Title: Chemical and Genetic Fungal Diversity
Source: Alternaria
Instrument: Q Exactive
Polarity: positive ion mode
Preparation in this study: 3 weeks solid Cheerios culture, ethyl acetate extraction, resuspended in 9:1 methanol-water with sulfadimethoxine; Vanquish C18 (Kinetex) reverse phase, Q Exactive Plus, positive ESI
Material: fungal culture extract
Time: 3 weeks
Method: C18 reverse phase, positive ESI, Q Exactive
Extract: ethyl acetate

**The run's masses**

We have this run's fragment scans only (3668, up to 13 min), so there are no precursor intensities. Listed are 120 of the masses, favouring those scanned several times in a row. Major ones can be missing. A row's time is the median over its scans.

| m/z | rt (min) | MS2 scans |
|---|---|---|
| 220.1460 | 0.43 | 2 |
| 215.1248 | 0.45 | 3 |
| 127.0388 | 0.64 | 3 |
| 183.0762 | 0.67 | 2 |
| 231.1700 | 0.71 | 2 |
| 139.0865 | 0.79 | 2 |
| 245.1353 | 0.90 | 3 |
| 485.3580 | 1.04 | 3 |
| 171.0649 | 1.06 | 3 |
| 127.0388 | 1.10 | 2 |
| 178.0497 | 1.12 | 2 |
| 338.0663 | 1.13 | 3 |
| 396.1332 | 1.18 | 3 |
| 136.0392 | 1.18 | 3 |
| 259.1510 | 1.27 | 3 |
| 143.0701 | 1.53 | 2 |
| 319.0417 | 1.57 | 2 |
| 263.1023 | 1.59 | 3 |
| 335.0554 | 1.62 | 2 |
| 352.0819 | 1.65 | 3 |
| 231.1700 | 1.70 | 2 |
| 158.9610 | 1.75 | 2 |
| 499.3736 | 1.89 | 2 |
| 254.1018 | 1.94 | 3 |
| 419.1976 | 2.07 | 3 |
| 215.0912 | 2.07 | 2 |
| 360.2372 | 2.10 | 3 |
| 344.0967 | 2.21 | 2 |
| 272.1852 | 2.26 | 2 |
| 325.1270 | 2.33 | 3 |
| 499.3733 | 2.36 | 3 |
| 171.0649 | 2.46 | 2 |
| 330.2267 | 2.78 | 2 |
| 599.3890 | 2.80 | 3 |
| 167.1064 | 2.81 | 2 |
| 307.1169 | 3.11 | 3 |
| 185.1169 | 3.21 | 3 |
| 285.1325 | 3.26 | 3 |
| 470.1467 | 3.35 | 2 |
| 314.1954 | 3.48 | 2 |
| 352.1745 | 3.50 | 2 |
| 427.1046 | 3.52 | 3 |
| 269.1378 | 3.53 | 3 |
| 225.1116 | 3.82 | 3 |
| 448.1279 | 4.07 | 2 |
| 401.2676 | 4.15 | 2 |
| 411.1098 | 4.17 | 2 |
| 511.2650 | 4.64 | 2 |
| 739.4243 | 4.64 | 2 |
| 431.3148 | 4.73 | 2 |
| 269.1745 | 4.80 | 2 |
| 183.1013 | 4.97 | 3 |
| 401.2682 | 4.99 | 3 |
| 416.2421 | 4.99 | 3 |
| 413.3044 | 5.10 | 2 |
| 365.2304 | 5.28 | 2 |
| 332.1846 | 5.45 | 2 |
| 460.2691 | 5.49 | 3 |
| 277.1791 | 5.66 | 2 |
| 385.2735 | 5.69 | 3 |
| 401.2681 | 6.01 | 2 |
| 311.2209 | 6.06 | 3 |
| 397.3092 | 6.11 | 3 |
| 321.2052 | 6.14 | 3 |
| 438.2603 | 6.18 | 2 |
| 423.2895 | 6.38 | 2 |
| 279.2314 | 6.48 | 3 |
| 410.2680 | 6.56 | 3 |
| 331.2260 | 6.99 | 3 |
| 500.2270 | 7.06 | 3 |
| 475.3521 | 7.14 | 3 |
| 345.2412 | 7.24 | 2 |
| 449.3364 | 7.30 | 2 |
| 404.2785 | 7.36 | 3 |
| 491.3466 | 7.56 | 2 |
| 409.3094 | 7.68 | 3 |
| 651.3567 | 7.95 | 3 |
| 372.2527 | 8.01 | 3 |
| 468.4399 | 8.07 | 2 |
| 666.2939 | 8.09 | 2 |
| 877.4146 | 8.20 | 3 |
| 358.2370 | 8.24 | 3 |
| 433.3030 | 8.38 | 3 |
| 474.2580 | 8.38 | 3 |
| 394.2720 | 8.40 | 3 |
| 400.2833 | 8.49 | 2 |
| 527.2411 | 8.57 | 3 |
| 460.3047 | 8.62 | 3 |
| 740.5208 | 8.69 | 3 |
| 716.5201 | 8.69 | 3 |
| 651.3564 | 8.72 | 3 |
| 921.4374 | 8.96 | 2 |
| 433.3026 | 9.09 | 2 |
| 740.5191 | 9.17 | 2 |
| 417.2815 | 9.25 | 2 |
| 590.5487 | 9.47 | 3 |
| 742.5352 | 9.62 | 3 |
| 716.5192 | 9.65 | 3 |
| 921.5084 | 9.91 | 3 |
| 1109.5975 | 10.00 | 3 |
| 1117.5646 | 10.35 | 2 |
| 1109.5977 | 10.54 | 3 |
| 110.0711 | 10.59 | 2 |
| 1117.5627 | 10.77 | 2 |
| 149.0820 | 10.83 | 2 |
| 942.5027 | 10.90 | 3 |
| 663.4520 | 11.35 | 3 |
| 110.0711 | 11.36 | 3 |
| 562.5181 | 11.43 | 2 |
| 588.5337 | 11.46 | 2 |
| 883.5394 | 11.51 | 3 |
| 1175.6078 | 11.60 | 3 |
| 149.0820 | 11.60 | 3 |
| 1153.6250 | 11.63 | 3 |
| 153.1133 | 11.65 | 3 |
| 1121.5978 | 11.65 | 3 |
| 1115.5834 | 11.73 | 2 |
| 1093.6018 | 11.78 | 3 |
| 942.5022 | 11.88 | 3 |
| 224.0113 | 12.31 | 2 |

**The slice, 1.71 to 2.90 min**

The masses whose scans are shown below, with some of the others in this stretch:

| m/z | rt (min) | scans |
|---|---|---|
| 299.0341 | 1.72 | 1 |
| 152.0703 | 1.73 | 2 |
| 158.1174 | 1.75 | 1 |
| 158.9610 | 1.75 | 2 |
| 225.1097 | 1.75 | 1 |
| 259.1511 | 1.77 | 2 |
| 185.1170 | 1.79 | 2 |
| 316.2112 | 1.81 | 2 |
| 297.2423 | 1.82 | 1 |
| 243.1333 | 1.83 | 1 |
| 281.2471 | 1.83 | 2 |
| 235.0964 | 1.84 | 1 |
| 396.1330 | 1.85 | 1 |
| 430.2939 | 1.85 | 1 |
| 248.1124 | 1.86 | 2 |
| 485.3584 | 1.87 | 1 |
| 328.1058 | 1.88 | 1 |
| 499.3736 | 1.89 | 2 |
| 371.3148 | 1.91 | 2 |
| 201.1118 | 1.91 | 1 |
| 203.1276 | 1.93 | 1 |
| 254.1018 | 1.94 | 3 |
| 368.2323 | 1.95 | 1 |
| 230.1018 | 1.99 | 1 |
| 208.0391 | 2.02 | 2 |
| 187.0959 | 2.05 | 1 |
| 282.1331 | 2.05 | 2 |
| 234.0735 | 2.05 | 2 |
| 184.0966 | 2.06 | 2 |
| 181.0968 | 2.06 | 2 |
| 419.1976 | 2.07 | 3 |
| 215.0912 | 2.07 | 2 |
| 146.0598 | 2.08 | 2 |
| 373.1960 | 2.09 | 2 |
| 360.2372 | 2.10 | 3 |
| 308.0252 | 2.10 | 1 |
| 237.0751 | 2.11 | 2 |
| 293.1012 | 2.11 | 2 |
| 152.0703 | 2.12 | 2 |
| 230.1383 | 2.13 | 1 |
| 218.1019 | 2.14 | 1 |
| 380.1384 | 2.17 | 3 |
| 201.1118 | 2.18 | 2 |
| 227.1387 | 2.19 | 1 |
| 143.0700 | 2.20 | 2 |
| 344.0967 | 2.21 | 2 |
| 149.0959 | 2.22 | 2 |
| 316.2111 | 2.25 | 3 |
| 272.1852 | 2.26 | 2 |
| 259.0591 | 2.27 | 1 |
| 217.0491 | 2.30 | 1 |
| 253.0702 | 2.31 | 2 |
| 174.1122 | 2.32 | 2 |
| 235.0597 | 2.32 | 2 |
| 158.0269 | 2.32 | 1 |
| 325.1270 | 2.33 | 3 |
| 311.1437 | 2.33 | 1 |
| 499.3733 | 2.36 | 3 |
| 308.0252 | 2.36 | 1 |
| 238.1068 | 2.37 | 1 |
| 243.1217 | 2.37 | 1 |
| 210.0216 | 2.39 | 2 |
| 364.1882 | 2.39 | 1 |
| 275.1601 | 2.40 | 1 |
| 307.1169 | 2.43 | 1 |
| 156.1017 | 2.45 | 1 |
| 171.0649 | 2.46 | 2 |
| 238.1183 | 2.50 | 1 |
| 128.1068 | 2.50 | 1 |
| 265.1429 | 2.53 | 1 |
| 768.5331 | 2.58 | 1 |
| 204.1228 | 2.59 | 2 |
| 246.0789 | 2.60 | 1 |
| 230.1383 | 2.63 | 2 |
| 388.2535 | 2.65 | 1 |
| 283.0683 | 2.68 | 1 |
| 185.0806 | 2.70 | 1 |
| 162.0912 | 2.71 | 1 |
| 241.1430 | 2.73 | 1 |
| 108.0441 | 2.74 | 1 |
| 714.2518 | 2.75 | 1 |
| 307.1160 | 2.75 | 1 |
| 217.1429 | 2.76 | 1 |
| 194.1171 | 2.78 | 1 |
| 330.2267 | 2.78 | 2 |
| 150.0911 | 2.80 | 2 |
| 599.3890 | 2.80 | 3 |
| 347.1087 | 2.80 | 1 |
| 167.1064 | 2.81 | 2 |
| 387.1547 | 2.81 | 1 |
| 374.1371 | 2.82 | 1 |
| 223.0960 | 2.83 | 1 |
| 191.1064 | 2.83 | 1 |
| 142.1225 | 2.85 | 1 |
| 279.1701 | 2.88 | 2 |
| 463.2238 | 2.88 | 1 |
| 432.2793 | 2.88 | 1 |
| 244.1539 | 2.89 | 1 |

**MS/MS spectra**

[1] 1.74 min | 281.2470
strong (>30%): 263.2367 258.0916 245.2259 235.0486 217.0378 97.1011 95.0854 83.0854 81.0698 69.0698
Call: Composition C18H33O2+; not identified further. (p = 1.00). Likely class: Fatty Acyls.
Assigned peaks:
- 69.0698 C5H9+
- 81.0698 C6H9+
- 83.0854 C6H11+
- 95.0854 C7H11+
- 97.1011 C7H13+
- 245.2259 C18H29+
- 263.2367 C18H31O+

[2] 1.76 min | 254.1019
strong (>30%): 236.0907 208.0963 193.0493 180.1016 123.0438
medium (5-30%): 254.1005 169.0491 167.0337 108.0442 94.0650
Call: Composition C12H16NO5+; not identified further. (p = 1.00).
Assigned peaks:
- 94.0650 C6H8N+
- 108.0442 C6H6NO+
- 123.0438 C7H7O2+
- 167.0337 C8H7O4+
- 169.0491 C8H9O4+
- 180.1016 C10H14NO2+
- 193.0493 C10H9O4+
- 208.0963 C11H14NO3+
- 236.0907 C12H14NO4+
- 254.1005 C12H16NO5+ (precursor)

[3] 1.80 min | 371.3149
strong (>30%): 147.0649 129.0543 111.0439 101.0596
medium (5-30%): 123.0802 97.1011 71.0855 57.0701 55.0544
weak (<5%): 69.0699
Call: Formula C22H42O4, ion [M+H]+. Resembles Di(2-ethylhexyl) adipate (CCCCC(CC)COC(=O)CCCCC(=O)OCC(CC)CCCC) but not peak for peak; possibly an isomer. Class: Lipids and lipid-like molecules / Fatty Acyls.
Assigned peaks:
- 55.0544 C4H7+
- 57.0701 C4H9+
- 69.0699 C5H9+
- 71.0855 C5H11+
- 101.0596 C5H9O2+
- 111.0439 C6H7O2+
- 129.0543 C6H9O3+
- 147.0649 C6H11O4+

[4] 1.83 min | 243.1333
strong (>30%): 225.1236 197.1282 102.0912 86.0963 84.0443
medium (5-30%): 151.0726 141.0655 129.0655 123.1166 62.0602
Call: Likely formula C11H18N2O4 ([M+H]+, ion C11H19N2O4+). (p = 0.87).
Ranked candidates for C11H18N2O4 [M+H]+:
- CC(C)CC1NC(=O)C(CCC(=O)O)NC1=O: 0.14
- Pyroglutamylleucine, CC(C)CC(NC(=O)C1CCC(=O)N1)C(=O)O: 0.06
- 3-(5-butan-2-yl-3,6-dioxopiperazin-2-yl)propanoic acid, CCC(C)C1NC(=O)C(CCC(=O)O)NC1=O: 0.04
- PyroglutamylIsoleucine, CCC(C)C(NC(=O)C1CCC(=O)N1)C(=O)O: 0.03
- other: 0.73
Assigned peaks:
- 62.0602 C2H8NO+
- 84.0443 C4H6NO+
- 86.0963 C5H12N+
- 102.0912 C5H12NO+
- 123.1166 C9H15+
- 129.0655 C5H9N2O2+
- 141.0655 C6H9N2O2+
- 197.1282 C10H17N2O2+
- 225.1236 C11H17N2O3+

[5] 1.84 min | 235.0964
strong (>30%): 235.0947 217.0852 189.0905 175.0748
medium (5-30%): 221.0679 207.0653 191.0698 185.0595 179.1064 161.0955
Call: Likely formula C13H14O4 ([M+H]+, ion C13H15O4+). (p = 0.81).
Assigned peaks:
- 161.0955 C11H13O+
- 175.0748 C11H11O2+
- 179.1064 C11H15O2+
- 185.0595 C12H9O2+
- 189.0905 C12H13O2+
- 191.0698 C11H11O3+
- 207.0653 C11H11O4+
- 217.0852 C13H13O3+
- 235.0947 C13H15O4+ (precursor)

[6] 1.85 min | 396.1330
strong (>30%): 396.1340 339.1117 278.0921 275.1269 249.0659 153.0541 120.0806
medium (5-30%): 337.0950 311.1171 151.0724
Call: CN1C(=O)c2ccccc2-n2c(nc3ccccc3c2=O)C12OC2c1ccccc1 or a close isomer (C24H17N3O3, [M+H]+). (p = 0.92). Likely class: Pyrimidodiazepines.
Ranked candidates for C24H17N3O3 [M+H]+:
- CN1C(=O)c2ccccc2-n2c(nc3ccccc3c2=O)C12OC2c1ccccc1: 0.44
- other: 0.56
Assigned peaks:
- 120.0806 C8H10N+
- 153.0541 C8H9O3+
- 249.0659 C15H9N2O2+
- 278.0921 C16H12N3O2+
- 311.1171 C21H15N2O+
- 339.1117 C22H15N2O2+
- 396.1340 C24H18N3O3+ (precursor)

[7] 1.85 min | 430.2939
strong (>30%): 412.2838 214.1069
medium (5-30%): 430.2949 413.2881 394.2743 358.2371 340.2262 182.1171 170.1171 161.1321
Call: [M+H]+ of C26H39NO4; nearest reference CCC(C)c1c(O)c(C(=O)C2C3C(C)CC(C)CC3C=CC2C2(C)OC2C)c(O)n1C, or a close isomer.
Assigned peaks:
- 161.1321 C12H17+
- 170.1171 C9H16NO2+
- 182.1171 C10H16NO2+
- 214.1069 C10H16NO4+
- 340.2262 C22H30NO2+
- 358.2371 C22H32NO3+
- 394.2743 C26H36NO2+
- 412.2838 C26H38NO3+
- 430.2949 C26H40NO4+ (precursor)

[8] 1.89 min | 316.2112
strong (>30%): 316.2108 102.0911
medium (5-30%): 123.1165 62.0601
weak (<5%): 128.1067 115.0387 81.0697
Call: Likely formula C16H29NO5 ([M+H]+, ion C16H30NO5+). (p = 0.92). Likely class: Fatty Acyls.
Ranked candidates for C16H29NO5 [M+H]+:
- COC(=O)CCC(=O)OCCN1C(C)(C)CC(O)CC1(C)C: 0.11
- CC1(C)CC(OC(=O)CCCC(=O)O)CC(C)(C)N1CCO (in silico): 0.03
- COC(=O)CCC(=O)OC1CC(C)(C)N(CCO)C(C)(C)C1 (in silico): 0.03
- other: 0.83
Assigned peaks:
- 62.0601 C2H8NO+
- 81.0697 C6H9+
- 102.0911 C5H12NO+
- 115.0387 C5H7O3+
- 123.1165 C9H15+
- 316.2108 C16H30NO5+ (precursor)

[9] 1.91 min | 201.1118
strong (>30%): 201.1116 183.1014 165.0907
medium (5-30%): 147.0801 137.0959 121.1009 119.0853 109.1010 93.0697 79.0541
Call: Precursor ion composition C10H17O4+; no structure assigned.
Assigned peaks:
- 79.0541 C6H7+
- 93.0697 C7H9+
- 109.1010 C8H13+
- 119.0853 C9H11+
- 121.1009 C9H13+
- 137.0959 C9H13O+
- 147.0801 C10H11O+
- 165.0907 C10H13O2+
- 183.1014 C10H15O3+
- 201.1116 C10H17O4+ (precursor)

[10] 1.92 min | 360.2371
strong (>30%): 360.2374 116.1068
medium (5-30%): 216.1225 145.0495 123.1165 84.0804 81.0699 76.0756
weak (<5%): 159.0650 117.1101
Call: Likely formula C18H33NO6 ([M+H]+, ion C18H34NO6+). (p = 0.95).
Assigned peaks:
- 76.0756 C3H10NO+
- 81.0699 C6H9+
- 84.0804 C5H10N+
- 116.1068 C6H14NO+
- 123.1165 C9H15+
- 145.0495 C6H9O4+
- 216.1225 C10H18NO4+
- 360.2374 C18H34NO6+ (precursor)

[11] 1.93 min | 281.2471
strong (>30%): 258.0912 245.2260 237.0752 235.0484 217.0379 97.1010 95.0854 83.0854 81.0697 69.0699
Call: Composition C18H33O2+; not identified further. (p = 1.00).
Assigned peaks:
- 69.0699 C5H9+
- 81.0697 C6H9+
- 83.0854 C6H11+
- 95.0854 C7H11+
- 97.1010 C7H13+
- 245.2260 C18H29+

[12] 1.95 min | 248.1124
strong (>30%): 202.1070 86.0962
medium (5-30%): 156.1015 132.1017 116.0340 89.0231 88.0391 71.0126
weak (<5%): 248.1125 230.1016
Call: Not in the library, but it fragments like 2-(3-carboxypropanoylamino)-3-methylpentanoic acid (CCC(C)C(NC(=O)CCC(=O)O)C(=O)O) offset by +15.9949 = +O. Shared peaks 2, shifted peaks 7. Likely C10H17NO6, observed as [M+H]+. Treat the relationship as a lead only.
Assigned peaks:
- 71.0126 C3H3O2+
- 86.0962 C5H12N+
- 88.0391 C3H6NO2+
- 89.0231 C3H5O3+
- 116.0340 C4H6NO3+
- 132.1017 C6H14NO2+
- 202.1070 C9H16NO4+
- 230.1016 C10H16NO5+
- 248.1125 C10H18NO6+ (precursor)

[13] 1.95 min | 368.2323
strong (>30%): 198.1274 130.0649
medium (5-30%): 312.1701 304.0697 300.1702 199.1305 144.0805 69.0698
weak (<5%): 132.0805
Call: Likely formula C22H29N3O2 ([M+H]+, ion C22H30N3O2+). (p = 0.99).
Ranked candidates for C22H29N3O2 [M+H]+:
- CC(C)=CCC12CC3C(=O)NC(CC(C)C)C(=O)N3C1Nc1ccccc12: 0.11
- Brevicompanine B, C=CC(C)(C)C12CC3C(=O)NC(CC(C)C)C(=O)N3C1Nc1ccccc12: 0.07
- CC(C)=CCn1cc(CC2NC(=O)C(CC(C)C)NC2=O)c2ccccc21 (in silico): 0.05
- CC(C)=CCc1[nH]c2ccccc2c1CC1NC(=O)C(CC(C)C)NC1=O: 0.05
- other: 0.72
Assigned peaks:
- 69.0698 C5H9+
- 130.0649 C9H8N+
- 144.0805 C10H10N+
- 198.1274 C14H16N+
- 300.1702 C17H22N3O2+
- 312.1701 C18H22N3O2+

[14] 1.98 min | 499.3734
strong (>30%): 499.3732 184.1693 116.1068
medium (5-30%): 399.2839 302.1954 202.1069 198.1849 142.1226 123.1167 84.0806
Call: Likely formula C27H50N2O6 ([M+H]+, ion C27H51N2O6+). (p = 0.94).
Assigned peaks:
- 84.0806 C5H10N+
- 116.1068 C6H14NO+
- 123.1167 C9H15+
- 142.1226 C8H16NO+
- 184.1693 C11H22NO+
- 198.1849 C12H24NO+
- 202.1069 C9H16NO4+
- 302.1954 C15H28NO5+
- 399.2839 C21H39N2O5+
- 499.3732 C27H51N2O6+ (precursor)

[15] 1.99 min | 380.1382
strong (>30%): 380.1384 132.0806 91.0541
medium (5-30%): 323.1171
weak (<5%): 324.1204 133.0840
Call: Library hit: Benzomalvin B; C24H17N3O2; [M+H]+; CN1C(=O)c2ccccc2-n2c(nc3ccccc3c2=O)C1=Cc1ccccc1. Compound class: Pyrimidodiazepines.
Assigned peaks:
- 91.0541 C7H7+ benzyl/tropylium
- 132.0806 C9H10N+
- 323.1171 C22H15N2O+
- 380.1384 C24H18N3O2+ (precursor)

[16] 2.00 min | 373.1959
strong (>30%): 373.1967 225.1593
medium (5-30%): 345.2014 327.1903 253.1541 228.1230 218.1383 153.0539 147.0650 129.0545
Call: Likely formula C17H28N2O7 ([M+H]+, ion C17H29N2O7+). (p = 0.76).
Assigned peaks:
- 129.0545 C6H9O3+
- 147.0650 C6H11O4+
- 153.0539 C8H9O3+
- 218.1383 C10H20NO4+
- 225.1593 C12H21N2O2+
- 228.1230 C11H18NO4+
- 253.1541 C13H21N2O3+
- 327.1903 C16H27N2O5+
- 345.2014 C16H29N2O6+
- 373.1967 C17H29N2O7+ (precursor)

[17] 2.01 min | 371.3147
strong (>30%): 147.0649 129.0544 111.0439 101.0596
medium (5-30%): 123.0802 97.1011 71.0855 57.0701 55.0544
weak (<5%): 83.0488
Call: Formula C22H42O4, ion [M+H]+. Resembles Di(2-ethylhexyl) adipate (CCCCC(CC)COC(=O)CCCCC(=O)OCC(CC)CCCC) but not peak for peak; possibly an isomer. Belongs to Lipids and lipid-like molecules / Fatty Acyls.
Assigned peaks:
- 55.0544 C4H7+
- 57.0701 C4H9+
- 71.0855 C5H11+
- 101.0596 C5H9O2+
- 111.0439 C6H7O2+
- 129.0544 C6H9O3+
- 147.0649 C6H11O4+

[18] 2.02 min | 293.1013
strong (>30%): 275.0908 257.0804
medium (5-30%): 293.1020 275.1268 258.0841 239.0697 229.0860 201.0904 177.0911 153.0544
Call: Tentative: Altenuene (C15H16O6, [M+H]+), c1c(OC)cc2c(c1O)C(=O)OC1(C)CC(O)C(O)C=C21, or a close isomer. (Benzopyrans).
Assigned peaks:
- 201.0904 C13H13O2+
- 229.0860 C14H13O3+
- 239.0697 C15H11O3+
- 257.0804 C15H13O4+
- 275.0908 C15H15O5+
- 293.1020 C15H17O6+ (precursor)

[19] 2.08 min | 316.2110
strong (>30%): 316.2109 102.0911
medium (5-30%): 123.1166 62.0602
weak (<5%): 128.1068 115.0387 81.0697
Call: Likely formula C16H29NO5 ([M+H]+, ion C16H30NO5+). (p = 0.92). Likely class: Fatty Acyls.
Ranked candidates for C16H29NO5 [M+H]+:
- COC(=O)CCC(=O)OCCN1C(C)(C)CC(O)CC1(C)C: 0.11
- CC1(C)CC(OC(=O)CCCC(=O)O)CC(C)(C)N1CCO (in silico): 0.03
- COC(=O)CCC(=O)OC1CC(C)(C)N(CCO)C(C)(C)C1 (in silico): 0.03
- other: 0.83
Assigned peaks:
- 62.0602 C2H8NO+
- 81.0697 C6H9+
- 102.0911 C5H12NO+
- 123.1166 C9H15+
- 316.2109 C16H30NO5+ (precursor)

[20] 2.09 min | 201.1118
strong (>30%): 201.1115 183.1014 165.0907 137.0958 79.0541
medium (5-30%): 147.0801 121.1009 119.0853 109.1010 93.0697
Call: Composition C10H17O4+; not identified further. (p = 1.00).
Assigned peaks:
- 79.0541 C6H7+
- 93.0697 C7H9+
- 109.1010 C8H13+
- 119.0853 C9H11+
- 121.1009 C9H13+
- 137.0958 C9H13O+
- 147.0801 C10H11O+
- 165.0907 C10H13O2+
- 183.1014 C10H15O3+
- 201.1115 C10H17O4+ (precursor)

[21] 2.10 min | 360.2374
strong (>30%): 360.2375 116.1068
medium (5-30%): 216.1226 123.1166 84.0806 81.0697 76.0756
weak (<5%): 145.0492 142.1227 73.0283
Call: Likely formula C18H33NO6 ([M+H]+, ion C18H34NO6+). (p = 0.95).
Assigned peaks:
- 76.0756 C3H10NO+
- 81.0697 C6H9+
- 84.0806 C5H10N+
- 116.1068 C6H14NO+
- 123.1166 C9H15+
- 142.1227 C8H16NO+
- 145.0492 C6H9O4+
- 216.1226 C10H18NO4+
- 360.2375 C18H34NO6+ (precursor)

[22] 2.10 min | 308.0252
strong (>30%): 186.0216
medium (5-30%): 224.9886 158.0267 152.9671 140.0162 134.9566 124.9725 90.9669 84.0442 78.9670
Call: Ion formula probably C10H14NO6S2+. (p = 0.65).
Assigned peaks:
- 78.9670 CH3S2+
- 84.0442 C4H6NO+
- 90.9669 C2H3S2+
- 124.9725 C2H5O2S2+
- 134.9566 C3H3O2S2+
- 140.0162 C6H6NOS+
- 152.9671 C3H5O3S2+
- 158.0267 C6H8NO2S+
- 186.0216 C7H8NO3S+
- 224.9886 C6H9O5S2+

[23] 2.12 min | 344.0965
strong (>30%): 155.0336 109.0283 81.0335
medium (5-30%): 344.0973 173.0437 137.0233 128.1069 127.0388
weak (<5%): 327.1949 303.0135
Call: Composition C14H18NO9+; not identified further. (p = 0.98).
Assigned peaks:
- 81.0335 C5H5O+
- 109.0283 C6H5O2+
- 127.0388 C6H7O3+
- 137.0233 C7H5O3+
- 155.0336 C7H7O4+
- 173.0437 C7H9O5+
- 344.0973 C14H18NO9+ (precursor)

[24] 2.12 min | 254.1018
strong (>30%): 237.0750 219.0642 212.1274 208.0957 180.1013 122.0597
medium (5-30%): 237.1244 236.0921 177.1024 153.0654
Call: Composition C12H16NO5+; not identified further. (p = 1.00).
Assigned peaks:
- 122.0597 C7H8NO+
- 180.1013 C10H14NO2+
- 208.0957 C11H14NO3+
- 219.0642 C12H11O4+
- 236.0921 C12H14NO4+
- 237.0750 C12H13O5+

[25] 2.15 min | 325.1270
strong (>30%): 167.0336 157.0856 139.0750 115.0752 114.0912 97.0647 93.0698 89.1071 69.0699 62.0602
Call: Likely formula C16H20O7 ([M+H]+, ion C16H21O7+). (p = 0.97).
Ranked candidates for C16H20O7 [M+H]+:
- CC1CCC(O)C(O)CC(=O)c2c(O)cc(O)cc2CC(=O)O1: 0.13
- CC(O)CC1CC(O)CC(=O)c2c(O)cc(O)cc2CC(=O)O1 (in silico): 0.04
- other: 0.83
Assigned peaks:
- 69.0699 C5H9+
- 93.0698 C7H9+
- 97.0647 C6H9O+
- 115.0752 C6H11O2+
- 139.0750 C8H11O2+
- 157.0856 C8H13O3+
- 167.0336 C8H7O4+

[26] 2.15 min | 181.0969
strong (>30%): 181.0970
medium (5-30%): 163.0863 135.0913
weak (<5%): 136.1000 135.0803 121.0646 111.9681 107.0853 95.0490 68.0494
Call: Composition C9H13N2O2+; not identified further. (p = 0.99).
Assigned peaks:
- 68.0494 C4H6N+
- 95.0490 C6H7O+
- 107.0853 C8H11+
- 121.0646 C8H9O+
- 135.0913 C8H11N2+
- 136.1000 C8H12N2+•
- 163.0863 C9H11N2O+
- 181.0970 C9H13N2O2+ (precursor)

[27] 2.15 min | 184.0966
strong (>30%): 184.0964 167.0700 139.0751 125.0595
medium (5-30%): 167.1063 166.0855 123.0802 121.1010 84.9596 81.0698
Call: Composition C9H14NO3+; not identified further. (p = 1.00).
Assigned peaks:
- 81.0698 C6H9+
- 123.0802 C8H11O+
- 125.0595 C7H9O2+
- 139.0751 C8H11O2+
- 166.0855 C9H12NO2+
- 167.0700 C9H11O3+
- 184.0964 C9H14NO3+ (precursor)

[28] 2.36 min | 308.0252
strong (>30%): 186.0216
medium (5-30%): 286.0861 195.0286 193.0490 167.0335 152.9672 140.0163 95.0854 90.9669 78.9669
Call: Ion formula probably C10H14NO6S2+. (p = 0.65).
Assigned peaks:
- 78.9669 CH3S2+
- 90.9669 C2H3S2+
- 95.0854 C7H11+
- 140.0163 C6H6NOS+
- 152.9672 C3H5O3S2+
- 167.0335 C8H7O4+
- 186.0216 C7H8NO3S+
- 193.0490 C10H9O4+
- 195.0286 C9H7O5+

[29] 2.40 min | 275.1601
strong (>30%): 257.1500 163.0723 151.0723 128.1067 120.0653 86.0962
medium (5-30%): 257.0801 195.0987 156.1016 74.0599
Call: Likely formula C12H22N2O5 ([M+H]+, ion C12H23N2O5+). (p = 0.99). Likely class: Carboxylic acids and derivatives.
Assigned peaks:
- 74.0599 C3H8NO+
- 86.0962 C5H12N+
- 120.0653 C4H10NO3+
- 128.1067 C7H14NO+
- 156.1016 C8H14NO2+
- 257.1500 C12H21N2O4+

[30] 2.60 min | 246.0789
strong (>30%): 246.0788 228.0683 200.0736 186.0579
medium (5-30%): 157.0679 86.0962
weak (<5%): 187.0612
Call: Likely formula C10H15NO4S ([M+H]+, ion C10H16NO4S+). (p = 0.93).
Assigned peaks:
- 86.0962 C5H12N+
- 157.0679 C8H13OS+
- 186.0579 C8H12NO2S+
- 200.0736 C9H14NO2S+
- 228.0683 C10H14NO3S+
- 246.0788 C10H16NO4S+ (precursor)

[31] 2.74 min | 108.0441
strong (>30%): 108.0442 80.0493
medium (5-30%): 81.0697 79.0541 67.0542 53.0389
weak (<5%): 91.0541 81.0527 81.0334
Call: Composition C6H6NO+; not identified further. (p = 0.92).
Assigned peaks:
- 53.0389 C4H5+
- 80.0493 C5H6N+
- 81.0334 C5H5O+
- 108.0442 C6H6NO+ (precursor)

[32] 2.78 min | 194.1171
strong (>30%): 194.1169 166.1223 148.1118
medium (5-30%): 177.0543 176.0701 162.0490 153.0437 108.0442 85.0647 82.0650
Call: Composition C11H16NO2+; not identified further. (p = 0.99).
Assigned peaks:
- 82.0650 C5H8N+
- 85.0647 C5H9O+
- 108.0442 C6H6NO+
- 148.1118 C10H14N+
- 166.1223 C10H16NO+
- 194.1169 C11H16NO2+ (precursor)

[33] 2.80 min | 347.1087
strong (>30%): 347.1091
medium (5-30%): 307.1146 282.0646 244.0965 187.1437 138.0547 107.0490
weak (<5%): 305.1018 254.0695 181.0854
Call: By mass alone: 138.0547 C7H8NO2+, 107.0490 C7H7O+. No confident formula. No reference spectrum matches.

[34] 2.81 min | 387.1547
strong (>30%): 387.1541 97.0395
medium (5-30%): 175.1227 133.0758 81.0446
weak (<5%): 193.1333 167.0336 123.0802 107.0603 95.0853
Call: Formula candidates: C20H23N2O6+ 0.75. The first would be C20H22N2O6 as [M+H]+. Assuming C20H23N2O6+: assigned product ions: 193.1333 C11H17N2O+, 175.1227 C11H15N2+, 167.0336 C8H7O4+, 133.0758 C8H9N2+, 123.0802 C8H11O+, 107.0603 C6H7N2+, 97.0395 C4H5N2O+, 95.0853 C7H11+, 81.0446 C4H5N2+. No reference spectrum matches.

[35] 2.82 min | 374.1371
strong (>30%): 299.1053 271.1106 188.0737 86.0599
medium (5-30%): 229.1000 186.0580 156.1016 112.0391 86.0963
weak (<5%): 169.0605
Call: Likely formula C15H23N3O6S ([M+H]+, ion C15H24N3O6S+). (p = 0.83). Likely class: Carboxylic acids and derivatives.
Assigned peaks:
- 86.0599 C4H8NO+
- 86.0963 C5H12N+
- 112.0391 C5H6NO2+
- 156.1016 C8H14NO2+
- 169.0605 C7H9N2O3+
- 186.0580 C8H12NO2S+
- 188.0737 C8H14NO2S+
- 229.1000 C10H17N2O2S+
- 271.1106 C12H19N2O3S+
- 299.1053 C13H19N2O4S+

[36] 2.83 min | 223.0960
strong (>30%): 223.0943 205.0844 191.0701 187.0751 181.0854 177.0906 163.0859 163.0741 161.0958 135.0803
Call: Losses from the precursor: 2 H2O to 187.0751, C2H2O to 181.0854, CH2O2 to 177.0906, C2H4O2 to 163.0741. By mass alone: 135.0803 C9H11O+. No confident formula. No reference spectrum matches.

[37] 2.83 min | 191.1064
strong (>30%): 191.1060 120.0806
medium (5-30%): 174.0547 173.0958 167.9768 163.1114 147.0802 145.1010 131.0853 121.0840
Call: Losses from the precursor: H2O to 173.0958, CO to 163.1114, CH2O2 to 145.1010, C2H4O2 to 131.0853. By mass alone: 163.1114 C11H15O+, 145.1010 C11H13+, 131.0853 C10H11+, 120.0806 C8H10N+. No confident formula. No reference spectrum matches.

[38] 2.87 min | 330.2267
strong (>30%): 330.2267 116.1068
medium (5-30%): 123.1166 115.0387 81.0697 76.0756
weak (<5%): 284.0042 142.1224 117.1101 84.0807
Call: Likely formula C17H31NO5 ([M+H]+, ion C17H32NO5+). (p = 0.97). Likely class: Fatty Acyls.
Ranked candidates for C17H31NO5 [M+H]+:
- COCCN1C(C)(C)CC(OC(=O)CCCC(=O)O)CC1(C)C (in silico): 0.09
- COCCN1C(C)(C)CC(OC(=O)CCC(=O)OC)CC1(C)C (in silico): 0.06
- other: 0.85
Assigned peaks:
- 76.0756 C3H10NO+
- 81.0697 C6H9+
- 84.0807 C5H10N+
- 115.0387 C5H7O3+
- 116.1068 C6H14NO+
- 123.1166 C9H15+
- 330.2267 C17H32NO5+ (precursor)

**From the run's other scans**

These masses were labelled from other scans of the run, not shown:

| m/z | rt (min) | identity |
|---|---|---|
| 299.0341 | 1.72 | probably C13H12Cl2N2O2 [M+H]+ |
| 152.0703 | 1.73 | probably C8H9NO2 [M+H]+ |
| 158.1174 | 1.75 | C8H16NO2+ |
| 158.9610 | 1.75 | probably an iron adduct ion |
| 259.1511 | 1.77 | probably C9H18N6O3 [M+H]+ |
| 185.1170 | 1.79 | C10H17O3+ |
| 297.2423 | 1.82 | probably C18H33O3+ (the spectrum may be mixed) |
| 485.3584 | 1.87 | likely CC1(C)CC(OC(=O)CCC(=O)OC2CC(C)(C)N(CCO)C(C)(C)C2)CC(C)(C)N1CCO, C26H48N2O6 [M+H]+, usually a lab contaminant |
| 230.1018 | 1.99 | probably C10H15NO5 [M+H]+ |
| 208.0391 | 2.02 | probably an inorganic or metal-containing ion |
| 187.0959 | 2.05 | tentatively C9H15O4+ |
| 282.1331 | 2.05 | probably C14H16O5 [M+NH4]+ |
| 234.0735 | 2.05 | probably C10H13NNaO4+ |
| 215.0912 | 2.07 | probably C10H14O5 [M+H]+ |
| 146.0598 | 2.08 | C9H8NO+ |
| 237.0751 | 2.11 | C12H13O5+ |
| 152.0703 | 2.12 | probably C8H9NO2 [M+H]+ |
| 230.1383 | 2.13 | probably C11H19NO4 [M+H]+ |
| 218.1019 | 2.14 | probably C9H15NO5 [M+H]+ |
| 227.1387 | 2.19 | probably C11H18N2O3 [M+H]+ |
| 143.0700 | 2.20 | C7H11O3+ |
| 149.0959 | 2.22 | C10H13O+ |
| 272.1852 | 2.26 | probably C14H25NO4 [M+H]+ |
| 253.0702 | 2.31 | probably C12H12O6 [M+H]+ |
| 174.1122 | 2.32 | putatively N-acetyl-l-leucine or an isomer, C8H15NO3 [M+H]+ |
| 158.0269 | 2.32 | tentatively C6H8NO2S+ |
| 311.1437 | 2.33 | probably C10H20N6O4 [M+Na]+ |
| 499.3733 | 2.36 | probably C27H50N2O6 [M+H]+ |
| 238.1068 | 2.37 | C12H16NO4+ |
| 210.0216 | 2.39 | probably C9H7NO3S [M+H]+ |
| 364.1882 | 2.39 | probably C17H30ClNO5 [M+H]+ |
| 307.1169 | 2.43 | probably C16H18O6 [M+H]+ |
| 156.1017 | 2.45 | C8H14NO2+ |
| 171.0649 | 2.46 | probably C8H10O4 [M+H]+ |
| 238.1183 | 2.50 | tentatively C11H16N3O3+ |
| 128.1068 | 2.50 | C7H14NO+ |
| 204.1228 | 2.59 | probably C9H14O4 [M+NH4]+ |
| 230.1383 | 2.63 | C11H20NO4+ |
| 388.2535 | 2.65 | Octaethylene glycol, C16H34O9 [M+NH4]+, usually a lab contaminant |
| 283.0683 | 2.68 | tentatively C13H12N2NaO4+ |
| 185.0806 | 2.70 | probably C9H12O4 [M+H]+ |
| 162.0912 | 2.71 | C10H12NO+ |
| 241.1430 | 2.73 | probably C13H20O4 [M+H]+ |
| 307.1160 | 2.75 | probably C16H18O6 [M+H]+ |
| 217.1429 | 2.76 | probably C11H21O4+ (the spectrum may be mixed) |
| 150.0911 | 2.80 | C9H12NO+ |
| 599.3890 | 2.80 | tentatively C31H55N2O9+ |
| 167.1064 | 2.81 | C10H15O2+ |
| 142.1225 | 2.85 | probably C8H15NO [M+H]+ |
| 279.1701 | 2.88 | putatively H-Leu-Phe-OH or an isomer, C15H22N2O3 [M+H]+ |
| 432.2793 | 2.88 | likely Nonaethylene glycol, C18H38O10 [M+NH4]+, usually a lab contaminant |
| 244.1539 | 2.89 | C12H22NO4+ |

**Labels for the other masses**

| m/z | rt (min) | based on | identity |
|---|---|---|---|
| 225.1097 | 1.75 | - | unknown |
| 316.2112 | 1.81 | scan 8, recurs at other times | probably C16H29NO5 [M+H]+ (perhaps background, or a peak's tail) |
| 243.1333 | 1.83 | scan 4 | probably C11H18N2O4 [M+H]+ |
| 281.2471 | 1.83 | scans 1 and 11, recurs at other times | C18H33O2+ (perhaps background, or a peak's tail) |
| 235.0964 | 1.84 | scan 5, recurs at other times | probably C13H14O4 [M+H]+ (perhaps background, or a peak's tail) |
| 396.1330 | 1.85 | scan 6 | CN1C(=O)c2ccccc2-n2c(nc3ccccc3c2=O)C12OC2c1ccccc1 or an isomer, C24H17N3O3 [M+H]+ |
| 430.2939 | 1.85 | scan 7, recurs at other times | tentatively CCC(C)c1c(O)c(C(=O)C2C3C(C)CC(C)CC3C=CC2C2(C)OC2C)c(O)n1C or an isomer, C26H39NO4 [M+H]+ (perhaps background, or a peak's tail) |
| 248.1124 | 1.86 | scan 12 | probably C10H17NO6 [M+H]+ |
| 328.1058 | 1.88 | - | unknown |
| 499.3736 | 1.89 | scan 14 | probably C27H50N2O6 [M+H]+ |
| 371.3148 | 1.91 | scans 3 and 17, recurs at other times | tentatively Di(2-ethylhexyl) adipate or an isomer, C22H42O4 [M+H]+, usually a lab contaminant (perhaps background, or a peak's tail) |
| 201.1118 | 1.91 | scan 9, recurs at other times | C10H17O4+ (perhaps background, or a peak's tail) |
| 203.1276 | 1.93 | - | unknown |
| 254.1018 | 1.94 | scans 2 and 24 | C12H16NO5+ |
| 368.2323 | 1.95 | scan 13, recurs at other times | probably C22H29N3O2 [M+H]+ (perhaps background, or a peak's tail) |
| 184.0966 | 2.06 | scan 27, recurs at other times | C9H14NO3+ (perhaps background, or a peak's tail) |
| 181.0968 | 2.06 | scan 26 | C9H13N2O2+ |
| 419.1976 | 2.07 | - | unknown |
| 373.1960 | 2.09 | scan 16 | probably C17H28N2O7 [M+H]+ |
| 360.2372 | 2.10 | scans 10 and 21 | probably C18H33NO6 [M+H]+ |
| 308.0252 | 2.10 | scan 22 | tentatively C10H14NO6S2+ |
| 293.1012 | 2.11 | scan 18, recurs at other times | tentatively Altenuene or an isomer, C15H16O6 [M+H]+ (perhaps background, or a peak's tail) |
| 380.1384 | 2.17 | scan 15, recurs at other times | putatively Benzomalvin B, C24H17N3O2 [M+H]+ (perhaps background, or a peak's tail) |
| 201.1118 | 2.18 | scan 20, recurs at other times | C10H17O4+ (perhaps background, or a peak's tail) |
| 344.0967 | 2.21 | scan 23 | C14H18NO9+ |
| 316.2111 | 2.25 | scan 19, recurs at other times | probably C16H29NO5 [M+H]+ (perhaps background, or a peak's tail) |
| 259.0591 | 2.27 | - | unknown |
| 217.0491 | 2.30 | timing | probably [M+H-2H2O]+ of the molecule that gives 253.0702 (C12H12O6) |
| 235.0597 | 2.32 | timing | probably [M+H-H2O]+ of the molecule that gives 253.0702 (C12H12O6) |
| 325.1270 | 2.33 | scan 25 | probably C16H20O7 [M+H]+ |
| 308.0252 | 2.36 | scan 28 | tentatively C10H14NO6S2+ |
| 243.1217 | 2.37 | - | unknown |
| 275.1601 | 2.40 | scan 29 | probably C12H22N2O5 [M+H]+ |
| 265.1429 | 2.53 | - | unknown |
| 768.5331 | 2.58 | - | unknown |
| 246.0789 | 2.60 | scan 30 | probably C10H15NO4S [M+H]+ |
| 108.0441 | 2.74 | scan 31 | C6H6NO+ |
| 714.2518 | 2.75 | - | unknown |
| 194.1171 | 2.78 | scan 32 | C11H16NO2+ |
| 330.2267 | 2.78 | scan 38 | probably C17H31NO5 [M+H]+ |
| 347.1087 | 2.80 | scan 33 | unknown |
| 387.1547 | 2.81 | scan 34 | unknown |
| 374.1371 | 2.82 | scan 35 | probably C15H23N3O6S [M+H]+ |
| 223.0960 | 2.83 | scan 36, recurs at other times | unknown (perhaps background, or a peak's tail) |
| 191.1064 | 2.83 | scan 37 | unknown |
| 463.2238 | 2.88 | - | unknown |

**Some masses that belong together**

- At 2.31 min, 3 masses probably come from one molecule, C12H12O6: 253.0702 [M+H]+, 235.0597 [M+H-H2O]+ and 217.0491 [M+H-2H2O]+.